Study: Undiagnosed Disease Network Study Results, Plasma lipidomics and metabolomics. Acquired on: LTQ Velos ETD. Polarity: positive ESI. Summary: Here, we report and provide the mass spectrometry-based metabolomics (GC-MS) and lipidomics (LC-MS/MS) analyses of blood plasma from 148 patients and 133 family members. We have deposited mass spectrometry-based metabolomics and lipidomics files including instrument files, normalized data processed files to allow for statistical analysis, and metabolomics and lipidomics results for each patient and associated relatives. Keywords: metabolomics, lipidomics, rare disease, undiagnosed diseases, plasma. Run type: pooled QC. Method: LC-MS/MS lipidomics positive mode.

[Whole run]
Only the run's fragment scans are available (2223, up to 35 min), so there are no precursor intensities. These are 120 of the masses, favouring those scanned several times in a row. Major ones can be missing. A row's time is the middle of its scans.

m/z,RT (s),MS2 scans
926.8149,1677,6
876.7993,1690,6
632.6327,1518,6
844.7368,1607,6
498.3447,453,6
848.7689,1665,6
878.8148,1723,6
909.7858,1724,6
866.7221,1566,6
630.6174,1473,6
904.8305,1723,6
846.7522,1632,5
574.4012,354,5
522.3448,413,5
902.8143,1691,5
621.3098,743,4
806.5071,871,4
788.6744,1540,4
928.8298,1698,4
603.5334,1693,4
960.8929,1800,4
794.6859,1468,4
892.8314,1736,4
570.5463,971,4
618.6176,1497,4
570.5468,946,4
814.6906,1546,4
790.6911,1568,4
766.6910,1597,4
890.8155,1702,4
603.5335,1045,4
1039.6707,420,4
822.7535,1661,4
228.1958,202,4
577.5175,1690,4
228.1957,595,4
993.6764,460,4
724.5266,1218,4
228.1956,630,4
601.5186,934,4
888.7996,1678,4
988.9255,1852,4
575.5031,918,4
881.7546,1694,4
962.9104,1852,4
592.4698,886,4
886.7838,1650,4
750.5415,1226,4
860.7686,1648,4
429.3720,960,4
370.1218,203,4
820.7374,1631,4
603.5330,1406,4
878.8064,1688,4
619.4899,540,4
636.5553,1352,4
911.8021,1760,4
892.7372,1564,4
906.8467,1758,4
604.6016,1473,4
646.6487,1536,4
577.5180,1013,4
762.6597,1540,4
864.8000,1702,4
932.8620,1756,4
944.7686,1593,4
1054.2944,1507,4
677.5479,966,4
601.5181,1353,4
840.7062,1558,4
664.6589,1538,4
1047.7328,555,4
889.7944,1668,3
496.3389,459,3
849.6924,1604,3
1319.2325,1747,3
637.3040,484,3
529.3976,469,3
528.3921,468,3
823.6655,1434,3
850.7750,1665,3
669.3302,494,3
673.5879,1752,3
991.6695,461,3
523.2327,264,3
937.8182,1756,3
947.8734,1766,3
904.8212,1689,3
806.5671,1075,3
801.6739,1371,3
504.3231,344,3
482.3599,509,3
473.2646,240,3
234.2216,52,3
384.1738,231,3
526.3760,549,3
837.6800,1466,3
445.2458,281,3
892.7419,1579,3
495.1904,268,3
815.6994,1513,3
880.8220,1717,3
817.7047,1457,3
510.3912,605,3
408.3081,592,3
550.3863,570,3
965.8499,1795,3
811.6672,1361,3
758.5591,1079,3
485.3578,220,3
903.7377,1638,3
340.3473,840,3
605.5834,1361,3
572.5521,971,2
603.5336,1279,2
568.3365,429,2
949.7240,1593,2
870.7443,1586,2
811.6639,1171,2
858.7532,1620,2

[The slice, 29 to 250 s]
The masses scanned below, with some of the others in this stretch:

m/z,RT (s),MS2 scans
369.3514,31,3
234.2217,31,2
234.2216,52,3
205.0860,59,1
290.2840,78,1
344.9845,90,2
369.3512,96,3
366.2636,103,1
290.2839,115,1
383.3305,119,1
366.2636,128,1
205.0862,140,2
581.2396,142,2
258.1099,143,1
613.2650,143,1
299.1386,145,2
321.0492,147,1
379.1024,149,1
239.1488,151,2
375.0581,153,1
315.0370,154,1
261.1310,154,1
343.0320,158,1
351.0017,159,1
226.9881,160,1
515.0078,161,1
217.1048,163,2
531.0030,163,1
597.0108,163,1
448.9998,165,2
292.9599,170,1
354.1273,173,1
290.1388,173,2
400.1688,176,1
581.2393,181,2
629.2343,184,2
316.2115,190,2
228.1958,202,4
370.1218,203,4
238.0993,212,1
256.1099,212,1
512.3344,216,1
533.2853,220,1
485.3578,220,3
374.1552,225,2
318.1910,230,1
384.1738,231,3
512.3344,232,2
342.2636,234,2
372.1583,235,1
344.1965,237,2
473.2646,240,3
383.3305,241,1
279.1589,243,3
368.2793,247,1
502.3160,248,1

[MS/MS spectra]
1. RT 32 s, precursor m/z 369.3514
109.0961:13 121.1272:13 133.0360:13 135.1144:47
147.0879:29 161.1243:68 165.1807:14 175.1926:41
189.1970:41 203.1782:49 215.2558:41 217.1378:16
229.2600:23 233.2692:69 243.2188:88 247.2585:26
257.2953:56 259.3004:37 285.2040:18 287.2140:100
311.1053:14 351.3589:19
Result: Composition C27H45+; not identified further. This scan alone may not settle the call. Some main peaks are unassigned, so the spectrum may be mixed.

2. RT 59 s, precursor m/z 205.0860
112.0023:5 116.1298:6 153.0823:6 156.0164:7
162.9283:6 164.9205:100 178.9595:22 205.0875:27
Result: Likely inorganic or metal-containing ion. This scan alone may not settle the call.

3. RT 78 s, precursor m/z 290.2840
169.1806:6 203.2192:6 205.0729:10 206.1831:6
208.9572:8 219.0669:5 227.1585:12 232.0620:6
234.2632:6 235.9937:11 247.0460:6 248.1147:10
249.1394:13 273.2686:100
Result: Best ion formula, uncertain: C20H36N+. This scan alone may not settle the call. Some main peaks are unassigned, so the spectrum may be mixed.

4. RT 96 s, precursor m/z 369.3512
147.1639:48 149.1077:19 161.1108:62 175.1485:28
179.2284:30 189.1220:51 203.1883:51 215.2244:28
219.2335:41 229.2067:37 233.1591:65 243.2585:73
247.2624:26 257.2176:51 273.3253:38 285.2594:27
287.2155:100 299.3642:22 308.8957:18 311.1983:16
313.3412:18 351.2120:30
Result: Composition C27H45+; not identified further. This scan alone may not settle the call. Some main peaks are unassigned, so the spectrum may be mixed.

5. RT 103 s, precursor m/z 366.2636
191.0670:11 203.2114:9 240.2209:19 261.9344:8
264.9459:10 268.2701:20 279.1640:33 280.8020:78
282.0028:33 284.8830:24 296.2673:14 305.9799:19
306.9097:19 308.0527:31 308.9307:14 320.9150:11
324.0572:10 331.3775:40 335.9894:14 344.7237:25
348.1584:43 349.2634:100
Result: Best ion formula, uncertain: C21H36NO4+. This scan alone may not settle the call. Some main peaks are unassigned, so the spectrum may be mixed.

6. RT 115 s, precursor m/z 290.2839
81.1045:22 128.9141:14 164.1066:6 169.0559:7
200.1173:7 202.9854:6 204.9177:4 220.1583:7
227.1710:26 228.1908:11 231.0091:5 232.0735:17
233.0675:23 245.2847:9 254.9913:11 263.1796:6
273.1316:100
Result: Best ion formula, uncertain: C20H36N+. Some main peaks are unassigned, so the spectrum may be mixed.

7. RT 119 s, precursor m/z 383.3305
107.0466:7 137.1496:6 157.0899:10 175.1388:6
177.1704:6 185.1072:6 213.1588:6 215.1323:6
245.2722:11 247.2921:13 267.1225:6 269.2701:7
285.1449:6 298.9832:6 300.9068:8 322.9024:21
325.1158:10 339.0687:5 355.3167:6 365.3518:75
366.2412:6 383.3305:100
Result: Best ion formula, uncertain: C27H43O+. This scan alone may not settle the call. Some main peaks are unassigned, so the spectrum may be mixed.

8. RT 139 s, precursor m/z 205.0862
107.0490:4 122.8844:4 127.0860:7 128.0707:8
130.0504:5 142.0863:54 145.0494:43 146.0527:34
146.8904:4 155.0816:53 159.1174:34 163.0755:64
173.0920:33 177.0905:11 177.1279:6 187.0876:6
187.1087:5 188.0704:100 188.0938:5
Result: Composition C12H13O3+; not identified further. This scan alone may not settle the call.

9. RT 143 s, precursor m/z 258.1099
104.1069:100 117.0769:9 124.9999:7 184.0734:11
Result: By mass alone: 104.1069 C5H14NO+. Possible markers: 104.1069 (choline). Candidate ion formulas, none certain: C10H21KNO4+, score 0.35; C8H21NO6P+, score 0.28. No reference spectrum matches.

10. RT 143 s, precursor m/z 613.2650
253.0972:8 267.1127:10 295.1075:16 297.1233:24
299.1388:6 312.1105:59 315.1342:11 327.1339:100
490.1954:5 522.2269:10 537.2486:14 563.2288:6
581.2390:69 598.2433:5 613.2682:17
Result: Ion C34H37N4O7+, likely [M+H]+ of C34H36N4O7; structure open.
Peaks:
  613.2682 = C34H37N4O7+ (precursor)
  581.2390 = C33H33N4O6+ (CH4O lost)
  563.2288 = C33H31N4O5+
  537.2486 = C32H33N4O4+ (C2H4O3 lost)
  522.2269 = C33H32NO5+ (CH5N3O2 lost)
  327.1339 = C18H19N2O4+
  315.1342 = C17H19N2O4+
  312.1105 = C17H16N2O4+•
  299.1388 = C17H19N2O3+
  297.1233 = C17H17N2O3+
  295.1075 = C17H15N2O3+
  267.1127 = C16H15N2O2+
  253.0972 = C15H13N2O2+

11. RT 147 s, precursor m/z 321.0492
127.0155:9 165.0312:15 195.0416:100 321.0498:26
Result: Candidate ion formulas, none certain: C8H19O9P2+, score 0.87. If right, neutral C8H18O9P2, [M+H]+. Under C8H19O9P2+: assigned product ions: 195.0416 C6H12O5P+, 165.0312 C5H10O4P+, 127.0155 C2H8O4P+. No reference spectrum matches.

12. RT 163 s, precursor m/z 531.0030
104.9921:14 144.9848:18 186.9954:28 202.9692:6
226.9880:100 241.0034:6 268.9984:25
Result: Likely inorganic or metal-containing ion. This scan alone may not settle the call.

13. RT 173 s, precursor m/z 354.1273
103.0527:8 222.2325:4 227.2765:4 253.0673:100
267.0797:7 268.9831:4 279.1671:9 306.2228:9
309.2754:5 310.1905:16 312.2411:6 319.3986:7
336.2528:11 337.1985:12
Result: Best ion formula, uncertain: C16H21FN3O3S+. This scan alone may not settle the call.
Peaks:
  267.0797 = C12H15N2O3S+ (C4H6FN lost)

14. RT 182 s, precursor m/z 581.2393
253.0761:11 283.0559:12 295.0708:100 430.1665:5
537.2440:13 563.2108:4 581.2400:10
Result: Best ion formula, uncertain: C33H33N4O6+. This scan alone may not settle the call.
Peaks:
  581.2400 = C33H33N4O6+ (precursor)
  295.0708 = C16H11N2O4+

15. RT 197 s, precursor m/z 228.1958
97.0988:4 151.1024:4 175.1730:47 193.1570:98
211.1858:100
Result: Composition C13H26NO2+; not identified further. This scan alone may not settle the call. Some main peaks are unassigned, so the spectrum may be mixed.

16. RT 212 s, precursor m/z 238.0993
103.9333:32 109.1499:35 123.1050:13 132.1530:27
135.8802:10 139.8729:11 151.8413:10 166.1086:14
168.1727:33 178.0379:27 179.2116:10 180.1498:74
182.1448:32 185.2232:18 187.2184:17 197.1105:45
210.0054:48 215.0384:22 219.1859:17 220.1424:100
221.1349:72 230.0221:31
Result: Best ion formula, uncertain: C13H17ClNO+. Another ion of the same compound would help confirm this. Some main peaks are unassigned, so the spectrum may be mixed.

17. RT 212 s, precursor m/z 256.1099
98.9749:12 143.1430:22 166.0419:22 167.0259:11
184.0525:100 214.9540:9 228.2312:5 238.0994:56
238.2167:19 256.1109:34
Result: [M+H]+ of C13H18ClNO2; a weak lead is Radafaxine, CC1NC(C)(C)COC1(O)c1cccc(Cl)c1 or something close to it.
Possible structures for C13H18ClNO2 [M+H]+ (probability):
  Radafaxine, CC1NC(C)(C)COC1(O)c1cccc(Cl)c1, p=42%
  hydroxybupropion, CC(NC(C)(C)CO)C(=O)c1cccc(Cl)c1, p=37%
  2-(4-chlorophenyl)-3,5,5-trimethylmorpholin-2-ol, CC1NC(C)(C)COC1(O)c1ccc(Cl)cc1, p=3%
  not listed, p=18%
Peaks:
  256.1109 = C13H19ClNO2+ (precursor)
  238.0994 = C13H17ClNO+ (H2O lost)
  184.0525 = C9H11ClNO+ (C4H8O lost)
  167.0259 = C9H8ClO+ (C4H11NO lost)
  166.0419 = C9H9ClN+ (C4H10O2 lost)

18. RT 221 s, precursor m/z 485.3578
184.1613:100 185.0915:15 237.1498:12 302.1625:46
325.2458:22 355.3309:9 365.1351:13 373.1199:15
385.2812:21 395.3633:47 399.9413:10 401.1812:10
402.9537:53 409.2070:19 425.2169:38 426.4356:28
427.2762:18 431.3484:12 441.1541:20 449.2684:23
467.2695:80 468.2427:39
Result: Best ion formula, uncertain: C26H49N2O6+. This scan alone may not settle the call. Some main peaks are unassigned, so the spectrum may be mixed.

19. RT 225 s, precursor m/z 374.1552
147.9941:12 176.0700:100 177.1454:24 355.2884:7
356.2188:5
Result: Candidate ion formulas, none certain: C21H22F2NO3+, score 0.13. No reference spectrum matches.

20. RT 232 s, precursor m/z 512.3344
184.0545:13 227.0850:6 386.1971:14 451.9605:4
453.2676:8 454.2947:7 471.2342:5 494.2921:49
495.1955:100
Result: Composition C24H51NO8P+; not identified further. This scan alone may not settle the call. Some main peaks are unassigned, so the spectrum may be mixed.

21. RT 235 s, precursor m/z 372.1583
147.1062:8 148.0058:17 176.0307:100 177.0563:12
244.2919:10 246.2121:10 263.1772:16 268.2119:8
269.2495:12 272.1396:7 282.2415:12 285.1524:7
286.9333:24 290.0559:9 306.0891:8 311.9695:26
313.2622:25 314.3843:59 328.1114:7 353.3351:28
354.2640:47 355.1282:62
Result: Best ion formula, uncertain: C19H23ClN5O+. This scan alone may not settle the call. Some main peaks are unassigned, so the spectrum may be mixed.

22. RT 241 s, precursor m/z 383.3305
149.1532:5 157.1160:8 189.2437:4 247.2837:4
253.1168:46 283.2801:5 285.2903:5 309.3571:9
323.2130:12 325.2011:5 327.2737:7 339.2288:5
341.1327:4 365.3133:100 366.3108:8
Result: Best ion formula, uncertain: C27H43O+. This scan alone may not settle the call. Some main peaks are unassigned, so the spectrum may be mixed.

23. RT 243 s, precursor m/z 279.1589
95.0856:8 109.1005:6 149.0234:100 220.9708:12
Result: Ion C16H23O4+, likely [M+H]+ of C16H22O4; structure open. Class: Benzene and substituted derivatives.
Peaks:
  149.0234 = C8H5O3+ (C8H18O lost)
  109.1005 = C8H13+ (C8H10O4 lost)
  95.0856 = C7H11+ (C9H12O4 lost)

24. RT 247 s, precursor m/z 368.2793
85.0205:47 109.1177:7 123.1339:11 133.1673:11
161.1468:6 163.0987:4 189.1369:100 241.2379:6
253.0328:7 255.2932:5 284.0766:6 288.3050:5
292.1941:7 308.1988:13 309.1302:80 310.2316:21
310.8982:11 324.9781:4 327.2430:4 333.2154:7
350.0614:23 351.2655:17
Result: Best ion formula, uncertain: C21H38NO4+. Some main peaks are unassigned, so the spectrum may be mixed.

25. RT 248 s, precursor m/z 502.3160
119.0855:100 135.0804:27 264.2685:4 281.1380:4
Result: Candidate ion formulas, none certain: C29H44NO6+, score 0.88. Under C29H44NO6+: assigned ions: 281.1380 C15H21O5+, 264.2685 C18H34N+, 135.0804 C9H11O+, 119.0855 C9H11+. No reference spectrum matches.

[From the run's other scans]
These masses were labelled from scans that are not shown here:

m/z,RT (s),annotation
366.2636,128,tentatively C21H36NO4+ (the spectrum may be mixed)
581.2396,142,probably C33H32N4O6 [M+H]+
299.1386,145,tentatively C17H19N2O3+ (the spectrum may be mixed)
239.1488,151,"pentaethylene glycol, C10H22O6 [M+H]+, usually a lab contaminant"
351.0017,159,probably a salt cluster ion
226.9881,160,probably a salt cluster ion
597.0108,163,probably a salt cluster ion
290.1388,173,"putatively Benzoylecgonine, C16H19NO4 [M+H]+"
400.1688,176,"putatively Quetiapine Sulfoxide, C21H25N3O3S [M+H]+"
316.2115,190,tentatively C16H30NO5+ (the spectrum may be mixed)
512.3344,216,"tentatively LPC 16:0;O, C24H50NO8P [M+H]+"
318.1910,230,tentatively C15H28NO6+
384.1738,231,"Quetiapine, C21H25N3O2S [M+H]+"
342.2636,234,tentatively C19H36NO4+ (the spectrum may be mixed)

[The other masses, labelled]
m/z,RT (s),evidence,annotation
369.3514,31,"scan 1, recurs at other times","probably C27H45+ (the spectrum may be mixed) (perhaps background, or a peak's tail)"
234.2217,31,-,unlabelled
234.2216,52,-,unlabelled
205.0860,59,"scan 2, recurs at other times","probably an inorganic or metal-containing ion (perhaps background, or a peak's tail)"
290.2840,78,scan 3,tentatively C20H36N+ (the spectrum may be mixed)
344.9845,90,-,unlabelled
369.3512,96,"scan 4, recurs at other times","probably C27H45+ (the spectrum may be mixed) (perhaps background, or a peak's tail)"
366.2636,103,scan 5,tentatively C21H36NO4+ (the spectrum may be mixed)
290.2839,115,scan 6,tentatively C20H36N+ (the spectrum may be mixed)
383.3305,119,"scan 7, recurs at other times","tentatively C27H43O+ (the spectrum may be mixed) (perhaps background, or a peak's tail)"
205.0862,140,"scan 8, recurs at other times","probably C12H13O3+ (perhaps background, or a peak's tail)"
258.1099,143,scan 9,unlabelled
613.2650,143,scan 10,probably C34H36N4O7 [M+H]+
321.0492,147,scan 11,unlabelled
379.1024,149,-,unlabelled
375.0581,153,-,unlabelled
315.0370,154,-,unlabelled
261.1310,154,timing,"probably [M+Na]+ of the molecule that gives 239.1488 (pentaethylene glycol), usually a lab contaminant"
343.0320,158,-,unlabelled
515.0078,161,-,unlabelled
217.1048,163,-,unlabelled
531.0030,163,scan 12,probably an inorganic or metal-containing ion
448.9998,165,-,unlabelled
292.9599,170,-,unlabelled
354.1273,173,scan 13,tentatively C16H21FN3O3S+
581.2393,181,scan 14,tentatively C33H33N4O6+
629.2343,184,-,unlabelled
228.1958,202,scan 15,probably C13H26NO2+ (the spectrum may be mixed)
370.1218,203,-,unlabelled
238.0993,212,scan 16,tentatively C13H17ClNO+ (the spectrum may be mixed)
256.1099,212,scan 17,"tentatively Radafaxine or an isomer, C13H18ClNO2 [M+H]+"
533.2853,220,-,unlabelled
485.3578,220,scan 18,tentatively C26H49N2O6+ (the spectrum may be mixed)
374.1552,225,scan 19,unlabelled
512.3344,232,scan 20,probably C24H51NO8P+ (the spectrum may be mixed)
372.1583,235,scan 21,tentatively C19H23ClN5O+ (the spectrum may be mixed)
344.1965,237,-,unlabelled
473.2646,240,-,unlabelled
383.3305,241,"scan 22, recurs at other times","tentatively C27H43O+ (the spectrum may be mixed) (perhaps background, or a peak's tail)"
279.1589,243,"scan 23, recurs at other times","probably C16H22O4 [M+H]+ (perhaps background, or a peak's tail)"
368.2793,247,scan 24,tentatively C21H38NO4+ (the spectrum may be mixed)
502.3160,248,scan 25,unlabelled

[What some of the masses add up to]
- At 151 s, 2 masses probably come from one molecule, pentaethylene glycol (C10H22O6), usually a lab contaminant: 239.1488 [M+H]+ and 261.1310 [M+Na]+.